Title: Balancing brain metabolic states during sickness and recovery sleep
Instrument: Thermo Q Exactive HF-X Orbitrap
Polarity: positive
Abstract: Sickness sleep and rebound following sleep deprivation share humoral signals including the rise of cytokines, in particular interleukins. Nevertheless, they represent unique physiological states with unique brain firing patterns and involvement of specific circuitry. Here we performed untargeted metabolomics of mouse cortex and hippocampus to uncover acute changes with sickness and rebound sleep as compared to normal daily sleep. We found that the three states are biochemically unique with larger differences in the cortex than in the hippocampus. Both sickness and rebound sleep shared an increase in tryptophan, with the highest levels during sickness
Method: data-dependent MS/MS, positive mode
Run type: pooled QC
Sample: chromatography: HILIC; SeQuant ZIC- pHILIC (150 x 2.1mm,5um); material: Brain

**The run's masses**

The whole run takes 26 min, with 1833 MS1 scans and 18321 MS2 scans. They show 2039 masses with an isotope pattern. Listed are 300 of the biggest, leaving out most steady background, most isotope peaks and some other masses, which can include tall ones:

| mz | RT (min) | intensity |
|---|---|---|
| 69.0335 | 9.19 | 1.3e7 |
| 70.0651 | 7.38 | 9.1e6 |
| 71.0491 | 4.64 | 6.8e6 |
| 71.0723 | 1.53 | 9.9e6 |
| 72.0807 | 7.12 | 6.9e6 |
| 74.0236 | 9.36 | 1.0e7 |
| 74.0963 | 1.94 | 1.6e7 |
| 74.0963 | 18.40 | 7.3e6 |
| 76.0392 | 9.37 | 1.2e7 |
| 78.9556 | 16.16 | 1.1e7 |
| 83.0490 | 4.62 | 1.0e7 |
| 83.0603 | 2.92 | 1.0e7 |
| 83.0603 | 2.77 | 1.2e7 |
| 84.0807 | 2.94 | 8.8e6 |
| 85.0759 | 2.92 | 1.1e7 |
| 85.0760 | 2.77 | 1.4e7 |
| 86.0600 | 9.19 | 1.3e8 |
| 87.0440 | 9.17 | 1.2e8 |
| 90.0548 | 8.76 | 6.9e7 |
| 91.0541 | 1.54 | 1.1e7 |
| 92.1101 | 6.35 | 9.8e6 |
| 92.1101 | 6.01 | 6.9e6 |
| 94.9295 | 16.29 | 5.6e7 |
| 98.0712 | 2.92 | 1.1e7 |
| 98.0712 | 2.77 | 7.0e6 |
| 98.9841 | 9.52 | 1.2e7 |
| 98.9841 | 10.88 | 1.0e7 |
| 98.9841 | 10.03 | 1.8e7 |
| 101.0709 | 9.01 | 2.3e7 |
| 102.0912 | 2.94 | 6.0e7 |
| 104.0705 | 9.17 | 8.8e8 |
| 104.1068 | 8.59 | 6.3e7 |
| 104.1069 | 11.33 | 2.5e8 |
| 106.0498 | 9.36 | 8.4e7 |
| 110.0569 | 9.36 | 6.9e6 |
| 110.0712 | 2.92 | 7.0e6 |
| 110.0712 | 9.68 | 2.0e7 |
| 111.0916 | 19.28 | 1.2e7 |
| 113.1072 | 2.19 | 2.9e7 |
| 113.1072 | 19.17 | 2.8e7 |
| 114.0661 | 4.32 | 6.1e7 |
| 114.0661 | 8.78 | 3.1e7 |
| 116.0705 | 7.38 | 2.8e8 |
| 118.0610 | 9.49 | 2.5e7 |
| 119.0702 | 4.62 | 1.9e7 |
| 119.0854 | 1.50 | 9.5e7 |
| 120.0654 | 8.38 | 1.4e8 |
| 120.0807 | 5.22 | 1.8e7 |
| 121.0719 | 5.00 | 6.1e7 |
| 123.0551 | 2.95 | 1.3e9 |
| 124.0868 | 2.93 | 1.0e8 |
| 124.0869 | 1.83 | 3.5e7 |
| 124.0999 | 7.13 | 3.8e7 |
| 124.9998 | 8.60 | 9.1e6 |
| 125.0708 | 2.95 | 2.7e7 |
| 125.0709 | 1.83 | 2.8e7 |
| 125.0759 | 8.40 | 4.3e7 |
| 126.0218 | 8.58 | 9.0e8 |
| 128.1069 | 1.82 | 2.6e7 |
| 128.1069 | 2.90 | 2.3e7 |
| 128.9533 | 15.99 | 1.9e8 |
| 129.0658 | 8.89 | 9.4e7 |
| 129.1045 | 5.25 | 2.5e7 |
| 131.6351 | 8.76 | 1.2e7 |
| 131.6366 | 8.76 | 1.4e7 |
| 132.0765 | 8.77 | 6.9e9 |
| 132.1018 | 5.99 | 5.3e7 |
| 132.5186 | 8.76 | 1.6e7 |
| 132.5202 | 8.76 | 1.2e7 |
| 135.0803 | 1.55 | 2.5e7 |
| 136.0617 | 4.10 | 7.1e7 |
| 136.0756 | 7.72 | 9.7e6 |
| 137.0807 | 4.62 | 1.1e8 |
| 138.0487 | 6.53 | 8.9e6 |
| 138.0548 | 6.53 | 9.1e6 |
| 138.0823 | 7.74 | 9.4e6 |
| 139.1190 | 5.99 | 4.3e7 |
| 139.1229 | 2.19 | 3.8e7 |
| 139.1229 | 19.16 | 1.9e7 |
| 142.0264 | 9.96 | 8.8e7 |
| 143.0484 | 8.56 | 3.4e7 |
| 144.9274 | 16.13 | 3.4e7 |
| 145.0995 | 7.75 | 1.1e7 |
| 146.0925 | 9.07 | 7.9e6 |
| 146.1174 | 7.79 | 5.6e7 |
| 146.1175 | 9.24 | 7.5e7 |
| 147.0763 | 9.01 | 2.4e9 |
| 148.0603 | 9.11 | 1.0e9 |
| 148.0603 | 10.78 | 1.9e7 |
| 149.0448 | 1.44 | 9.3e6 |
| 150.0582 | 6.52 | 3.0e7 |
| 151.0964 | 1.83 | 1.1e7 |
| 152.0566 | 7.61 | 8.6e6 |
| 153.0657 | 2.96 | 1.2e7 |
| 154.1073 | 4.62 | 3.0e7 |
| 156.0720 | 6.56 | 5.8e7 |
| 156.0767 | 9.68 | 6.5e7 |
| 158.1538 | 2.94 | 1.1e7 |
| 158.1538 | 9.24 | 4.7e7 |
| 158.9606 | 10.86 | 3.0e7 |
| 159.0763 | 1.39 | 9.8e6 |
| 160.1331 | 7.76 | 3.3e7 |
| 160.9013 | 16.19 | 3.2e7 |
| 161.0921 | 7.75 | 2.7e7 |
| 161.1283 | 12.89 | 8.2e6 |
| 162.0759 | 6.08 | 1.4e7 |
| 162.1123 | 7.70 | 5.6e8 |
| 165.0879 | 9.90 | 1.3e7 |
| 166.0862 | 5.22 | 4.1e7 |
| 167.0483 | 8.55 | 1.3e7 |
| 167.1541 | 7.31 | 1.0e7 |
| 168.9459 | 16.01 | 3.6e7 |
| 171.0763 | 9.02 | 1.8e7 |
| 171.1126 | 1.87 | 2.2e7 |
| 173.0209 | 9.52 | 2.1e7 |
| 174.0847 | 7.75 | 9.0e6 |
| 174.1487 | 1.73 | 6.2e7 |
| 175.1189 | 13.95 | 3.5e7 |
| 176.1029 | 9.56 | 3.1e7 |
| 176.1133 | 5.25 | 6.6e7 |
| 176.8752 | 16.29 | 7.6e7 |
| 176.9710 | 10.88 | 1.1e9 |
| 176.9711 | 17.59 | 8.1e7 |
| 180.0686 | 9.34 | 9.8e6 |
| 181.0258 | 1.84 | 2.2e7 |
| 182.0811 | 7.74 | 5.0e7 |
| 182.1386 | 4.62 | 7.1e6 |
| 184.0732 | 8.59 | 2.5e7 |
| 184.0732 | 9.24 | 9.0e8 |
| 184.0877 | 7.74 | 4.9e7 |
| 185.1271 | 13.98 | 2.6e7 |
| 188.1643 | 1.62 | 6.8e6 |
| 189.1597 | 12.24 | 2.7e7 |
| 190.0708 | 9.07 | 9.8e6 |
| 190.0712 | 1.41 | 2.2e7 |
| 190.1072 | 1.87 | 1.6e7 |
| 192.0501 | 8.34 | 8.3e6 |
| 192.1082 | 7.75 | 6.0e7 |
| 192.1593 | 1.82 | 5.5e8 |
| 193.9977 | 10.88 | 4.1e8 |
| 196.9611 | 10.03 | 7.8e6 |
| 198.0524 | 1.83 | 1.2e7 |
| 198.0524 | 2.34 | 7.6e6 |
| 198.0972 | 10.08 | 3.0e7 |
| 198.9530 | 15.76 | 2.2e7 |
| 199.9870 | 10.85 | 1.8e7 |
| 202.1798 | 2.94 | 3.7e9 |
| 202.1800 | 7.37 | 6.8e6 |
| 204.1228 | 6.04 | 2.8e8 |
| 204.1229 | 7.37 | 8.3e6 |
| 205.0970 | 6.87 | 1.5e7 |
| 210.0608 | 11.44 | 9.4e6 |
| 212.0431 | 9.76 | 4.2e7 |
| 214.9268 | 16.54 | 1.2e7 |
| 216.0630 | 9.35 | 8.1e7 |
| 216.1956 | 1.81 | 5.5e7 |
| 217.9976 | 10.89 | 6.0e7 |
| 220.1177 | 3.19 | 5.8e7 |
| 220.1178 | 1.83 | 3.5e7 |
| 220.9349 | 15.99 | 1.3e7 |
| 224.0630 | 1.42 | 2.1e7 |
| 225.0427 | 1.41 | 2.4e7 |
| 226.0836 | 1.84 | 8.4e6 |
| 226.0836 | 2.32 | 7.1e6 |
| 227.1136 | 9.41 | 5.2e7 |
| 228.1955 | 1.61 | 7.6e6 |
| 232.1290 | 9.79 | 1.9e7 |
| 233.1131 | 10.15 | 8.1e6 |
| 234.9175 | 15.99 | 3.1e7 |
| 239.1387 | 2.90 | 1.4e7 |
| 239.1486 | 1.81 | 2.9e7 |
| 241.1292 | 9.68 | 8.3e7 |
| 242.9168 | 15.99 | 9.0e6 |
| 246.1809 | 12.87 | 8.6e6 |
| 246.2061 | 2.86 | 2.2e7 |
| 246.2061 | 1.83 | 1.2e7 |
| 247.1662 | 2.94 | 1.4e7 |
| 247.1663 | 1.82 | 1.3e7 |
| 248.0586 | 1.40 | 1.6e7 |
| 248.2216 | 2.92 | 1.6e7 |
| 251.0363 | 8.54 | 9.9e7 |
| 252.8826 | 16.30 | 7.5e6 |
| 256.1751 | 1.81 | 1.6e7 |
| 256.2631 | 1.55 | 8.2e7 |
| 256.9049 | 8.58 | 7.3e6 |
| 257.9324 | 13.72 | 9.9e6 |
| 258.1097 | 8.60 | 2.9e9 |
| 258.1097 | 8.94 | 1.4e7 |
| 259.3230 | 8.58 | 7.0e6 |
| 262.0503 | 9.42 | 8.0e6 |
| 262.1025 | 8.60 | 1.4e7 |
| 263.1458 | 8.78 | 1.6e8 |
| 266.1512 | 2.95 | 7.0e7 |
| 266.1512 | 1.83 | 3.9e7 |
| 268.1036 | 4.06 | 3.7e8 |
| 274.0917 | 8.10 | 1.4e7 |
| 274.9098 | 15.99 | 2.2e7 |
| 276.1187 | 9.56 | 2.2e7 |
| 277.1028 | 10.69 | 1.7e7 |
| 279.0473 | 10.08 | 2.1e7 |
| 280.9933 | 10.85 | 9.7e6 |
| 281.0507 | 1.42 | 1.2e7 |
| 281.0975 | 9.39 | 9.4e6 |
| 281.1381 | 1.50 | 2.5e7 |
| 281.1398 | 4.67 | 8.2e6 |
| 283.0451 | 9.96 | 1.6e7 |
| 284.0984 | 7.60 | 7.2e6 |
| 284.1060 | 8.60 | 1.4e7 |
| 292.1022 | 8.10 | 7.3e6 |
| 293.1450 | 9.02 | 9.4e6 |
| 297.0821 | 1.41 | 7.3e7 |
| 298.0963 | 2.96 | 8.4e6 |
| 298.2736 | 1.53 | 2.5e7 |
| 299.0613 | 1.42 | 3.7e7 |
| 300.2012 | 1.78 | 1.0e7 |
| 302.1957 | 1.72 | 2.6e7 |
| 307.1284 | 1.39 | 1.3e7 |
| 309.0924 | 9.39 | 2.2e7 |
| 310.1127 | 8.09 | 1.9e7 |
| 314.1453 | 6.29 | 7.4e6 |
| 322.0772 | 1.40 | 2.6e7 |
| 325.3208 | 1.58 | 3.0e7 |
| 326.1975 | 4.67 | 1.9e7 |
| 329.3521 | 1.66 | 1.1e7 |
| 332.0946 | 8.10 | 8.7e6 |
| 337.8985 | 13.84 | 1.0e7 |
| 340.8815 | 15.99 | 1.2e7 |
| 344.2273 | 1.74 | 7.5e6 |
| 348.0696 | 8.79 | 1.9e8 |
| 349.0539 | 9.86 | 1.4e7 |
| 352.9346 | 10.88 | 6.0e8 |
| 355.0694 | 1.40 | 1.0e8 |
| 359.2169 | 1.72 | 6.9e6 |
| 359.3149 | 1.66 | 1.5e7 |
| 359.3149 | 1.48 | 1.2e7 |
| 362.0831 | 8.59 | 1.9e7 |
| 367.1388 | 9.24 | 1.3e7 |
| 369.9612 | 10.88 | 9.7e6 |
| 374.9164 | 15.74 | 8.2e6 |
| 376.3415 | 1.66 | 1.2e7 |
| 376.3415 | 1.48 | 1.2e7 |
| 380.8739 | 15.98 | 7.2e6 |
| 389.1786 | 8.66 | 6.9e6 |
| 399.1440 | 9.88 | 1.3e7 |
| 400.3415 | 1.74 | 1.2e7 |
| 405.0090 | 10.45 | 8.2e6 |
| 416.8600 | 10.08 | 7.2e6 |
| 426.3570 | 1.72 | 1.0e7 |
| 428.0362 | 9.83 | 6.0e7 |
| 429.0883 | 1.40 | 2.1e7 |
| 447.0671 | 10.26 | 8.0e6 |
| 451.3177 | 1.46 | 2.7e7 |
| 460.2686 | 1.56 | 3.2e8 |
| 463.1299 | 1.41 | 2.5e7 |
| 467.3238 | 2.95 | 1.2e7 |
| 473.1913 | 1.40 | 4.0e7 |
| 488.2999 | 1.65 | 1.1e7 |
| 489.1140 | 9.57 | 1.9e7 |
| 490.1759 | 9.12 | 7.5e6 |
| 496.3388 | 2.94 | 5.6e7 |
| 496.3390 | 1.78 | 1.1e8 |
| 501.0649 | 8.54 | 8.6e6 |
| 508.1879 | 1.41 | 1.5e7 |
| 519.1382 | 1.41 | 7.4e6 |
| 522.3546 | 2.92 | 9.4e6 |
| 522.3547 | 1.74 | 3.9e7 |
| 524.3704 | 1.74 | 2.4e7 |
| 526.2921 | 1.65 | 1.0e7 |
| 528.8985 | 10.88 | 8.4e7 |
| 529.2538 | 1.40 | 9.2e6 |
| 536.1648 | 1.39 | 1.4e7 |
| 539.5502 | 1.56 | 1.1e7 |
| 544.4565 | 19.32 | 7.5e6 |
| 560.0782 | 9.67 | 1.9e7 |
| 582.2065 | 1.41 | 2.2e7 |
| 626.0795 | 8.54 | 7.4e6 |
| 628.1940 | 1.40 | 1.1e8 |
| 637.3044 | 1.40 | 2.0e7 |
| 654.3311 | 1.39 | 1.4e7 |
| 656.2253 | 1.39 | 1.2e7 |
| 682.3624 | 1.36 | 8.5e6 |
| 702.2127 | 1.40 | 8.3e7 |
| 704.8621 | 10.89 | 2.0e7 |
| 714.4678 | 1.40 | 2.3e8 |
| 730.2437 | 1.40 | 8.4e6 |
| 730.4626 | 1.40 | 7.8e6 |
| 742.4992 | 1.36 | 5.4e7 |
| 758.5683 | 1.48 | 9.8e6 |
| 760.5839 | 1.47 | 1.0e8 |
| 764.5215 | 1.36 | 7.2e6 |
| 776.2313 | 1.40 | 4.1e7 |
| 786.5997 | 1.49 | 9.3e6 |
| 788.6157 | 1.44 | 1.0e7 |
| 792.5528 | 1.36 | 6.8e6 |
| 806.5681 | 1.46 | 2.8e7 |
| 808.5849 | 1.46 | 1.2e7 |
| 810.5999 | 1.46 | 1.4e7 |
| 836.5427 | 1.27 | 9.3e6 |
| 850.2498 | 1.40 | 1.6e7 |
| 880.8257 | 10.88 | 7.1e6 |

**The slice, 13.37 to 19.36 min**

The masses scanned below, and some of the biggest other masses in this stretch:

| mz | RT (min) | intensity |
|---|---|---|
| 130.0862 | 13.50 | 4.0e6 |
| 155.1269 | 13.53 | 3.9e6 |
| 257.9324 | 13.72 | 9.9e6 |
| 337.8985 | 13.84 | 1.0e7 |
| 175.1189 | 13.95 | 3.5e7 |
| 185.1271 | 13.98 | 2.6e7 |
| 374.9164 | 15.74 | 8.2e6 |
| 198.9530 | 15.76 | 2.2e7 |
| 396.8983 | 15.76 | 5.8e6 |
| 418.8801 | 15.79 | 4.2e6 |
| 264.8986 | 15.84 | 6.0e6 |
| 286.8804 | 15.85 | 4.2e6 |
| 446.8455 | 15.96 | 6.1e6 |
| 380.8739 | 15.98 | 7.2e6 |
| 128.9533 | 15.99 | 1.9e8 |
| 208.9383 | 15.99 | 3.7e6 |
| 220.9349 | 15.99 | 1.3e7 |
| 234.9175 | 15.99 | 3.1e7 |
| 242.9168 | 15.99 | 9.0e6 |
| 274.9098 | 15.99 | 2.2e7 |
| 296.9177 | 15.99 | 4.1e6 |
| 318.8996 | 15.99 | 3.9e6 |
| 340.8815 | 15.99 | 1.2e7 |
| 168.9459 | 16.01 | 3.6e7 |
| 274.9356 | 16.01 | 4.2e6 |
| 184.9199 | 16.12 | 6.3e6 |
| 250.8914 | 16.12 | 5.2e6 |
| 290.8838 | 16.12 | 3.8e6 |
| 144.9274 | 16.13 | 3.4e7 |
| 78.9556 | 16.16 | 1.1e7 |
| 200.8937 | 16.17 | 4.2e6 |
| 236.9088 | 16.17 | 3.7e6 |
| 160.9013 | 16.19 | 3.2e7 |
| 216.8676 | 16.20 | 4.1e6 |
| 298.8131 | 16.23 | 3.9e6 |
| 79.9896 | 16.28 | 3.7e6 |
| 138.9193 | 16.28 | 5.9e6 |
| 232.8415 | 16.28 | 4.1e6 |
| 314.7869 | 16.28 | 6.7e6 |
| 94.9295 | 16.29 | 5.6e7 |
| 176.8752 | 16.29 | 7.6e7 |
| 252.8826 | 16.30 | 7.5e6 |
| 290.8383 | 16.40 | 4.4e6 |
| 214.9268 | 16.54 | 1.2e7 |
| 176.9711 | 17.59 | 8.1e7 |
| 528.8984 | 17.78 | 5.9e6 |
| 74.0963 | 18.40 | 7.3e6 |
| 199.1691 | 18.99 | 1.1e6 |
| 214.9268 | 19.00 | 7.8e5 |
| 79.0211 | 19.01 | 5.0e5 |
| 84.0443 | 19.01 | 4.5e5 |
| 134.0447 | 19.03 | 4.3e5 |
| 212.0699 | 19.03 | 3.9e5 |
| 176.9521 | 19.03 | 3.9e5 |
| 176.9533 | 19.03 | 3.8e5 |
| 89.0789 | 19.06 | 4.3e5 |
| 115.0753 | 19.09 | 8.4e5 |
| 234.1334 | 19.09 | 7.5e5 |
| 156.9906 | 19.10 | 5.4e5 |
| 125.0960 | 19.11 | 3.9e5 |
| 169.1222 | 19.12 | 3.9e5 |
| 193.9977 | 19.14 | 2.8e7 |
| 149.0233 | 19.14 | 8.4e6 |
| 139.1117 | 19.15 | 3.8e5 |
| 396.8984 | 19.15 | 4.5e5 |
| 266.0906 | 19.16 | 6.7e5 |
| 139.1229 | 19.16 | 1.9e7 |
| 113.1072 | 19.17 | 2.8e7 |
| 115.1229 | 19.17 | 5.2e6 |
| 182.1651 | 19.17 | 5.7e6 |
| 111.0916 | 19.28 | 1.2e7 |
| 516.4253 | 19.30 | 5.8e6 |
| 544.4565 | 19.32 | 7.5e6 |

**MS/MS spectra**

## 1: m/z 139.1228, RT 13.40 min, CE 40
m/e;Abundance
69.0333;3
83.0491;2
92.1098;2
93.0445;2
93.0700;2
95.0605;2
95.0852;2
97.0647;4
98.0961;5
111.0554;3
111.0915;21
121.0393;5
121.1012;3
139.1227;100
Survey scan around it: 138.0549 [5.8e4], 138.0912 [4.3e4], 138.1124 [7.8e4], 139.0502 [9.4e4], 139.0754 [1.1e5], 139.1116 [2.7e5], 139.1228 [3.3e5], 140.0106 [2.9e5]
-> Composition C8H15N2+; not identified further. Estimated probability 0.99.
Peaks:
- 93.0700 C7H9+ (CH6N2 lost)
- 95.0605 C5H7N2+ (C3H8 lost)
- 95.0852 C7H11+ (CH4N2 lost)
- 98.0961 C6H12N+ (C2H3N lost)
- 111.0915 C6H11N2+ (C2H4 lost)
- 139.1227 C8H15N2+ (precursor)

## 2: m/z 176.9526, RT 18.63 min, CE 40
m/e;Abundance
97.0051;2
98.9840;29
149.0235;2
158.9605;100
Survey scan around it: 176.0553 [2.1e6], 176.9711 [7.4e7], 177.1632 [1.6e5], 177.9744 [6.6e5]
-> Likely inorganic or metal-containing ion. Estimated probability 0.80. The spectrum may be mixed.

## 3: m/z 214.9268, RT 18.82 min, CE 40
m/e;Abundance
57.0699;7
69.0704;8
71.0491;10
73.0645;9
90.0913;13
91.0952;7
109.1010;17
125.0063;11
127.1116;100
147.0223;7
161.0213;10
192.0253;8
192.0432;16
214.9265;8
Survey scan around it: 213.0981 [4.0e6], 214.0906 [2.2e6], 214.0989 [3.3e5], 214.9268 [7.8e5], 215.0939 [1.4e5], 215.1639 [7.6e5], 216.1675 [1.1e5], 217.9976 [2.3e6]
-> Composition CH6KO6P2+; not identified further. Another ion of the same compound would help confirm this. Much of the strong signal is not assigned to this ion. The spectrum may be mixed.

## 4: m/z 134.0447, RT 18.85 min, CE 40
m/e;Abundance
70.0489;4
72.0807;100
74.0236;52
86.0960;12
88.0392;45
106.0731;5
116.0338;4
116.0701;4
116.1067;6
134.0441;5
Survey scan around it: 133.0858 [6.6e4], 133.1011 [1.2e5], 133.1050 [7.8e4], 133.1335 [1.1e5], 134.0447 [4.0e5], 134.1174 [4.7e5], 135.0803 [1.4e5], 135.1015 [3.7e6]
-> Composition C4H8NO4+; not identified further. A better scan would help confirm this. The spectrum may be mixed.

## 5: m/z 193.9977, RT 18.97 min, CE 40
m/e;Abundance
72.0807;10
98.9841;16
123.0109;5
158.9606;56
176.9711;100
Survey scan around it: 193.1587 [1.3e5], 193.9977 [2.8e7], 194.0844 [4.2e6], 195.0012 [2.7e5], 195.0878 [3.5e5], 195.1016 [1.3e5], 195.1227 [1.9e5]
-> [M+NH4]+ of CH6O6P2, probably Medronic acid, O=P(O)(O)CP(=O)(O)O. Estimated probability 0.80. Class: Organic phosphonic acids and derivatives.
Peaks:
- 158.9606 CH5O5P2+ (H2O + NH3 lost)
- 176.9711 CH7O6P2+ (NH3 lost)
Candidates for CH6O6P2 [M+NH4]+, with the chance of each:
- Medronic acid, O=P(O)(O)CP(=O)(O)O 0.80
- not listed 0.20

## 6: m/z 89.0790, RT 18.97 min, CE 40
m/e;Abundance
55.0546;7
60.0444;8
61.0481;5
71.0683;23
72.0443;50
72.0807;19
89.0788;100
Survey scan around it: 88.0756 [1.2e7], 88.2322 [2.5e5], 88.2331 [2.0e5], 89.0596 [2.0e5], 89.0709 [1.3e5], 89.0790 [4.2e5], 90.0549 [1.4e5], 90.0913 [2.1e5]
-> Precursor loses H2O to 71.0683.

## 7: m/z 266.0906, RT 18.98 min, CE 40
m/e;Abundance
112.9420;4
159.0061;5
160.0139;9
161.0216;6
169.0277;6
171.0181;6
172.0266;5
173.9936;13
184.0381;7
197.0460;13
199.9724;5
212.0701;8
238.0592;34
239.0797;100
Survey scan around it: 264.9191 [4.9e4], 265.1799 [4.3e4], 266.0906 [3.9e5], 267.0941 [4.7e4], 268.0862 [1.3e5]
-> Precursor loses HCN to 239.0797, C2H4 to 238.0592.

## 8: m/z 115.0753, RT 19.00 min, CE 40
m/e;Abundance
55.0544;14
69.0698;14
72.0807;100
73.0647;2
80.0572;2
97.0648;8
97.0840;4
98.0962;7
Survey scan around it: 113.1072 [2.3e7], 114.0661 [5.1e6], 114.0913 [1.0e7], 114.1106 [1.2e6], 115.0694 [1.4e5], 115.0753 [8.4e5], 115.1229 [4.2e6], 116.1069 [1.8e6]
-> Ion C6H11O2+, likely [M+H]+ of C6H10O2; structure open. Much of the strong signal is not assigned to this ion. The spectrum may be mixed.

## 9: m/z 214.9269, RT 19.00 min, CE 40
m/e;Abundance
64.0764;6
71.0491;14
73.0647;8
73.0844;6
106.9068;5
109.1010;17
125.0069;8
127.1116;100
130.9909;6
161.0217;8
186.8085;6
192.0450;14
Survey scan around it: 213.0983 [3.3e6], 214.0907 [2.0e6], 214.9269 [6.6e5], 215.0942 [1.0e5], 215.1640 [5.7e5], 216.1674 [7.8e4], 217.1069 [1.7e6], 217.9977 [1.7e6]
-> Composition CH6KO6P2+; not identified further. Another ion of the same compound would help confirm this. The spectrum may be mixed.

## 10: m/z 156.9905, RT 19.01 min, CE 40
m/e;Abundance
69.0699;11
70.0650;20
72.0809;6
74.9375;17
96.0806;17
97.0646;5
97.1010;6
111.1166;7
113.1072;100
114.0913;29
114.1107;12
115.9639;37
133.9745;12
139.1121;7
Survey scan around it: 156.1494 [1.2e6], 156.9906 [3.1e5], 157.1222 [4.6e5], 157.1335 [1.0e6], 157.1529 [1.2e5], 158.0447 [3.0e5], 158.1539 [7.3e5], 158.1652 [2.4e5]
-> Likely inorganic or metal-containing ion. A better scan would help confirm this. Estimated probability 0.78. The spectrum may be mixed.

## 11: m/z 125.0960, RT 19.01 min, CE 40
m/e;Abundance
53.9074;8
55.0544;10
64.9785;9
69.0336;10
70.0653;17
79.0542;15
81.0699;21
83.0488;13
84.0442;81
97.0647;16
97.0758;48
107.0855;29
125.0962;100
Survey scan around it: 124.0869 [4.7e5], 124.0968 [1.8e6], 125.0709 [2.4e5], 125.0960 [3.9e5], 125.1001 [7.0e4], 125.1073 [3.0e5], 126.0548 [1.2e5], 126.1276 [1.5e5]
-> Precursor loses H2O to 107.0855. Fragments with one fitting formula: 107.0855 C8H11+, 97.0758 C5H9N2+, 97.0647 C6H9O+, 83.0488 C5H7O+, 81.0699 C6H9+, 79.0542 C6H7+, 70.0653 C4H8N+, 69.0336 C4H5O+, 55.0544 C4H7+. The spectrum may be mixed.

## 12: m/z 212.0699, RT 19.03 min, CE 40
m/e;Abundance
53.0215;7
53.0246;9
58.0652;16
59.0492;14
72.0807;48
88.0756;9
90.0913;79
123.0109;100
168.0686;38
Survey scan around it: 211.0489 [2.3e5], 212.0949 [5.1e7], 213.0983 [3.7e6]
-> Fragments with one fitting formula: 90.0913 C4H12NO+, 88.0756 C4H10NO+, 72.0807 C4H10N+, 59.0492 C3H7O+, 58.0652 C3H8N+. The spectrum may be mixed.

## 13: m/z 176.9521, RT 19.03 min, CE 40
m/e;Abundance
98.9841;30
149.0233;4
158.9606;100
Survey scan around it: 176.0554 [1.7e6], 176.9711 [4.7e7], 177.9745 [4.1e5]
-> Likely inorganic or metal-containing ion. Estimated probability 0.80. The spectrum may be mixed.

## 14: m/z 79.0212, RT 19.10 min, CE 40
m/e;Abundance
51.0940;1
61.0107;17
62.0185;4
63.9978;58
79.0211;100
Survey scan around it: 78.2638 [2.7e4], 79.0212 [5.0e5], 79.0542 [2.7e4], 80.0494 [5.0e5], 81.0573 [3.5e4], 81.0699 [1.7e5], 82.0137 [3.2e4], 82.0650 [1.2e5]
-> Tentatively Dimethyl sulfoxide, C[S+](C)[O-] (C2H6OS, [M+H]+). Estimated probability 0.65.
Peaks:
- 61.0107 C2H5S+ (H2O lost)
- 79.0211 C2H7OS+ (precursor)
Candidates for C2H6OS [M+H]+, with the chance of each:
- Dimethyl sulfoxide, C[S+](C)[O-] 0.65
- not listed 0.35

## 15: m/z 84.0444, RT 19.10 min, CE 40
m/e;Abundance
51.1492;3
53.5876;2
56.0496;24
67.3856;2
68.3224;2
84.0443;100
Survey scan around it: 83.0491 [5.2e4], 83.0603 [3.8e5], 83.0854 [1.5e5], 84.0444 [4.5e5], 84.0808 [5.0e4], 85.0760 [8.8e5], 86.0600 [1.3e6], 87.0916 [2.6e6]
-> Composition C4H6NO+; not identified further. Possibly formed in the source. Estimated probability 0.97.
Peaks:
- 56.0496 C3H6N+ (CO lost)
- 84.0443 C4H6NO+ (precursor)

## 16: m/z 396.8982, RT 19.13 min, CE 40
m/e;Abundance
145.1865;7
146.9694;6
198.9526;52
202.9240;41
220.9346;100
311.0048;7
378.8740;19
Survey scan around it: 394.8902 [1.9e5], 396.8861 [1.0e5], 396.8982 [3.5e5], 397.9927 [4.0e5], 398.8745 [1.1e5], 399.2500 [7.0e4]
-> Likely inorganic or metal-containing ion. Estimated probability 0.80.

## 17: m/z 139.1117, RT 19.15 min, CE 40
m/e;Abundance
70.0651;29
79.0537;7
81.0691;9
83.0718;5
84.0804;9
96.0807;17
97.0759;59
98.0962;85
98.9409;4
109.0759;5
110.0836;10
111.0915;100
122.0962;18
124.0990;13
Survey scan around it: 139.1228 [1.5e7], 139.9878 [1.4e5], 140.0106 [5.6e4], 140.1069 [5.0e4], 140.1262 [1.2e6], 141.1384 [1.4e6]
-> Fragments with one fitting formula: 111.0915 C6H11N2+, 98.0962 C6H12N+, 97.0759 C5H9N2+, 96.0807 C6H10N+, 84.0804 C5H10N+, 79.0537 C6H7+, 70.0651 C4H8N+. The spectrum may be mixed.

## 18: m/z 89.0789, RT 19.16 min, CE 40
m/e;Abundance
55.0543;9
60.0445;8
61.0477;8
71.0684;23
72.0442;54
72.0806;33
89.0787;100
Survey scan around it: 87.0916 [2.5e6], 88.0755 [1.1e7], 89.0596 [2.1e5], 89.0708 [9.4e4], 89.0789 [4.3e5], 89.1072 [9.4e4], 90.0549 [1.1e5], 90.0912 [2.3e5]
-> Precursor loses H2O to 71.0684, C2H4 to 61.0477.

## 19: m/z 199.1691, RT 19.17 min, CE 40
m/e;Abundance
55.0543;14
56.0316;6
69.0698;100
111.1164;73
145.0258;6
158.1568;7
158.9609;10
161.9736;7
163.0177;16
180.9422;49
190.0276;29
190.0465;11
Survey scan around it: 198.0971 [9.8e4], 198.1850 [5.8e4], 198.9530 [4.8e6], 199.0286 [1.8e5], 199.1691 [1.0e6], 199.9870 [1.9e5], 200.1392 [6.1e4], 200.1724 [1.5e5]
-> Composition C12H23O2+; not identified further. Estimated probability 0.97.
Peaks:
- 55.0543 C4H7+
- 69.0698 C5H9+
- 111.1164 C8H15+ (C4H8O2 lost)

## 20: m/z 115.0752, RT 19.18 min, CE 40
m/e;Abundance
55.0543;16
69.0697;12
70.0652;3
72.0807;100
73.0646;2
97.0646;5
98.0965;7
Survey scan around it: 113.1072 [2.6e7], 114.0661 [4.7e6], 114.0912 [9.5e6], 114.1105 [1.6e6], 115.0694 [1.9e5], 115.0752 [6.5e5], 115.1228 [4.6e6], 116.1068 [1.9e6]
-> Ion C6H11O2+, likely [M+H]+ of C6H10O2; structure open. Much of the strong signal is not assigned to this ion. The spectrum may be mixed.

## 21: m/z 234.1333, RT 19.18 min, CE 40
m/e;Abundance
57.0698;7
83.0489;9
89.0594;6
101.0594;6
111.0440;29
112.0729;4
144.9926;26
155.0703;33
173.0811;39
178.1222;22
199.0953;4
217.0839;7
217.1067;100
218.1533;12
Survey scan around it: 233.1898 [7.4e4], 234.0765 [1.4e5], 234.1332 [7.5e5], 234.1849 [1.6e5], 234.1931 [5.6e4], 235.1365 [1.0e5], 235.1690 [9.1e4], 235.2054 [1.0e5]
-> Composition C10H20NO5+; not identified further. Estimated probability 1.00.
Peaks:
- 57.0698 C4H9+
- 83.0489 C5H7O+
- 89.0594 C4H9O2+
- 101.0594 C5H9O2+
- 111.0440 C6H7O2+
- 155.0703 C8H11O3+
- 173.0811 C8H13O4+ (C2H7NO lost)
- 217.1067 C10H17O5+ (NH3 lost)

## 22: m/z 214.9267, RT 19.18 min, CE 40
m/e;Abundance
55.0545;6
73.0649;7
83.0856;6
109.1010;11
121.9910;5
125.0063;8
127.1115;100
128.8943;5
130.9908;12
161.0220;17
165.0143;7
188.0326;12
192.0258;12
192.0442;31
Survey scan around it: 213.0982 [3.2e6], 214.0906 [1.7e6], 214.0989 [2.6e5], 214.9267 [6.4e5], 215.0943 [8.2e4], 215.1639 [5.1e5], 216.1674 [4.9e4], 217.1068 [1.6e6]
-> Best ion formula, uncertain: CH6KO6P2+. Another ion of the same compound would help confirm this. Much of the strong signal is not assigned to this ion.

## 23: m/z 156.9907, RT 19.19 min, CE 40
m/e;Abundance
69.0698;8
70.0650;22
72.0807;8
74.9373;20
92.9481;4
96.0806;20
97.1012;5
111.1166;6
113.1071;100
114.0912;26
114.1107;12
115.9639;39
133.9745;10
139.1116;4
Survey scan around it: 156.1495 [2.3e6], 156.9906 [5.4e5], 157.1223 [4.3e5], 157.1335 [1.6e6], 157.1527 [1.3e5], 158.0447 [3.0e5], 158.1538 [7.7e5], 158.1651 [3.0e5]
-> Likely inorganic or metal-containing ion. A better scan would help confirm this. Estimated probability 0.78. The spectrum may be mixed.

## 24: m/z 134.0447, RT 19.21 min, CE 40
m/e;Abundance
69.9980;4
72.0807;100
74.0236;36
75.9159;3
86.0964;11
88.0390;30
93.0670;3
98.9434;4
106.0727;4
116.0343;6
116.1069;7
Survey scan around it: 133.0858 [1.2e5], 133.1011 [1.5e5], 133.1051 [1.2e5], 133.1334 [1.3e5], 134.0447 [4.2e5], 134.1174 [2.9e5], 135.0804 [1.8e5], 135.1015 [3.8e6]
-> Composition C4H8NO4+; not identified further. A better scan would help confirm this. Much of the strong signal is not assigned to this ion.

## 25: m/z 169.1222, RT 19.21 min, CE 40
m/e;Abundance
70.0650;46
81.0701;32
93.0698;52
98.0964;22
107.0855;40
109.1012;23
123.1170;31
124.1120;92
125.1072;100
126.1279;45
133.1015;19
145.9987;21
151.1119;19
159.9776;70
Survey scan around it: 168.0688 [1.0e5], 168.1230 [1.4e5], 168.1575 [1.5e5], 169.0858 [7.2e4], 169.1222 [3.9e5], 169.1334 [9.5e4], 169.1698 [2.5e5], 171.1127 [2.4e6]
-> Precursor loses CH2O2 to 123.1170. Fragments with one fitting formula: 151.1119 C10H15O+, 125.1072 C7H13N2+, 124.1120 C8H14N+, 123.1170 C9H15+, 109.1012 C8H13+, 107.0855 C8H11+, 98.0964 C6H12N+, 93.0698 C7H9+, 81.0701 C6H9+. The spectrum may be mixed.

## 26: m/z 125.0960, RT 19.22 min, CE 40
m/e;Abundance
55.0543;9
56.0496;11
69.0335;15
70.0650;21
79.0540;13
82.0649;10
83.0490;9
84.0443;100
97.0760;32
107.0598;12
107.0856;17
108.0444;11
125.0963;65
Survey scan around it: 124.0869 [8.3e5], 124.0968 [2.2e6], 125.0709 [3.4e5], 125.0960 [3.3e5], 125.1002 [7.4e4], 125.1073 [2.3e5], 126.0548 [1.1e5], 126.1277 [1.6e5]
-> Fragments with one fitting formula: 107.0856 C8H11+, 97.0760 C5H9N2+, 83.0490 C5H7O+, 82.0649 C5H8N+, 79.0540 C6H7+, 70.0650 C4H8N+, 69.0335 C4H5O+, 56.0496 C3H6N+, 55.0543 C4H7+. The spectrum may be mixed.

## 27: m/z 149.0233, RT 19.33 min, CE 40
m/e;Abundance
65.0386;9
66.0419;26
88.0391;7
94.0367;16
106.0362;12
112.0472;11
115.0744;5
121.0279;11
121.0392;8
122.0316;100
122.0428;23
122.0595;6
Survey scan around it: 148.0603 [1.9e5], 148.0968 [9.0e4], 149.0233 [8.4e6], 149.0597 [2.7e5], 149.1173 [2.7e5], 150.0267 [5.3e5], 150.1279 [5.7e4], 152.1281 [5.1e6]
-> Best ion formula, uncertain: C8H5O3+. Much of the strong signal is not assigned to this ion.

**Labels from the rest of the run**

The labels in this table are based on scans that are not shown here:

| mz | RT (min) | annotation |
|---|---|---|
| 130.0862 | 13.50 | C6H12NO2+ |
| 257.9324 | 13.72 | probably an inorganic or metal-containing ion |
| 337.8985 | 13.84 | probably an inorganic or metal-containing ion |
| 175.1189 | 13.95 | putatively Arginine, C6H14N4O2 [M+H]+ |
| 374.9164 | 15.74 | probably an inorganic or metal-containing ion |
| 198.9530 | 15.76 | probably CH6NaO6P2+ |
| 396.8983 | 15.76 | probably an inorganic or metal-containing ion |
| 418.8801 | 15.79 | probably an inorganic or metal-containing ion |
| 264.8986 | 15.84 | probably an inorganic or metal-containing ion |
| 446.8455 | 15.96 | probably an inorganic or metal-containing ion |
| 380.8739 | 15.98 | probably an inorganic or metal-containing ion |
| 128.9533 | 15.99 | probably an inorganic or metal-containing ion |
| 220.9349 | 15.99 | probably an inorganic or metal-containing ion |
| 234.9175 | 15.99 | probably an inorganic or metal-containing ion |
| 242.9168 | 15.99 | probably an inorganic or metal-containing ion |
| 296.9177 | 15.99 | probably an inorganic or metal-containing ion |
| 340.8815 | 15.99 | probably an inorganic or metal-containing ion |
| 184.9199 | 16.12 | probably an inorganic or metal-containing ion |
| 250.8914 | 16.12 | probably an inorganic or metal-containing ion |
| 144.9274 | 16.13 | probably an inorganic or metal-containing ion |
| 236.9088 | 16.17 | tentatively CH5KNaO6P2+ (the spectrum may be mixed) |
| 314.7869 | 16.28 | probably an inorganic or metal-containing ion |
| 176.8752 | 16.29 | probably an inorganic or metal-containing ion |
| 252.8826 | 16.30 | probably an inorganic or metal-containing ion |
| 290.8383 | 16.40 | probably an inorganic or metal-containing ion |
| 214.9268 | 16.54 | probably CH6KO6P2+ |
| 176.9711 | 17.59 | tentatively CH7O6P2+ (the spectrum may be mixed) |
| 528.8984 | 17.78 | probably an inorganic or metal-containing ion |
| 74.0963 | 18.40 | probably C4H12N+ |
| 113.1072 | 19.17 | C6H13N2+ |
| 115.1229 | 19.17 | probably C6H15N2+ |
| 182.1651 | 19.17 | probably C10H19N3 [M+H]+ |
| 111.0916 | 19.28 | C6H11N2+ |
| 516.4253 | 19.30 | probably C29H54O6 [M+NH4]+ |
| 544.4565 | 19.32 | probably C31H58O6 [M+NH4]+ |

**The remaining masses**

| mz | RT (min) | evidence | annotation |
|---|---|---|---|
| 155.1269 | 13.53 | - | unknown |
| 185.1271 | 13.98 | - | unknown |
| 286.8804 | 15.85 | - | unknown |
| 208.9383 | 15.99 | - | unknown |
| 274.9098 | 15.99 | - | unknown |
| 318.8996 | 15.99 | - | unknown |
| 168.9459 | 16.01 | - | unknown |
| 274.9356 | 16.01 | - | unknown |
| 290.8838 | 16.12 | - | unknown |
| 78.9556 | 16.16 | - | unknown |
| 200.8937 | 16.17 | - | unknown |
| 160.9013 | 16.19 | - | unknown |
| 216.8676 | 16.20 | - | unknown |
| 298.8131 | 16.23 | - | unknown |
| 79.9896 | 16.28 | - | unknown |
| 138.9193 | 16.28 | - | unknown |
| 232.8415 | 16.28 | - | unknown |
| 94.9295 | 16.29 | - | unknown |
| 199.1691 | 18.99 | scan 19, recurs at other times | C12H23O2+ (perhaps background, or a peak's tail) |
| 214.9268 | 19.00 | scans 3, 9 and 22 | probably CH6KO6P2+ (the spectrum may be mixed) |
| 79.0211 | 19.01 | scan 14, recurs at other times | tentatively Dimethyl sulfoxide, C2H6OS [M+H]+, usually a lab contaminant (perhaps background, or a peak's tail) |
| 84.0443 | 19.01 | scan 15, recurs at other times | probably C4H6NO+ (perhaps background, or a peak's tail) |
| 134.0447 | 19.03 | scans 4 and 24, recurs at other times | probably C4H8NO4+ (the spectrum may be mixed) (perhaps background, or a peak's tail) |
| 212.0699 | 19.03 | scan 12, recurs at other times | unknown (perhaps background, or a peak's tail) |
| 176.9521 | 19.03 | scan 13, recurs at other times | probably an inorganic or metal-containing ion (perhaps background, or a peak's tail) |
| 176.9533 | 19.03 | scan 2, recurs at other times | probably an inorganic or metal-containing ion (perhaps background, or a peak's tail) |
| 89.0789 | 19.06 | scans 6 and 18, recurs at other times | unknown (perhaps background, or a peak's tail) |
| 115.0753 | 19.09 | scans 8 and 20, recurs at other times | probably C6H10O2 [M+H]+ (the spectrum may be mixed) (perhaps background, or a peak's tail) |
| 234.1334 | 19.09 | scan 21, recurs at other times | C10H20NO5+ (perhaps background, or a peak's tail) |
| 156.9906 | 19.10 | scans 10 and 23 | probably an inorganic or metal-containing ion |
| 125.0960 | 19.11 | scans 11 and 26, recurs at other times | unknown (perhaps background, or a peak's tail) |
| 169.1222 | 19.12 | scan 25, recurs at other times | unknown (perhaps background, or a peak's tail) |
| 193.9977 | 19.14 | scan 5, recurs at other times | likely Medronic acid, CH6O6P2 [M+NH4]+ (perhaps background, or a peak's tail) |
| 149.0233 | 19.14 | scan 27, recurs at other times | tentatively C8H5O3+ (the spectrum may be mixed) (perhaps background, or a peak's tail) |
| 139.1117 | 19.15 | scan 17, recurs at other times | unknown (perhaps background, or a peak's tail) |
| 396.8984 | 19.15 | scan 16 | probably an inorganic or metal-containing ion |
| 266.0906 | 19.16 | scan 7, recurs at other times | unknown (perhaps background, or a peak's tail) |
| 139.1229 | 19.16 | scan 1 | C8H15N2+ |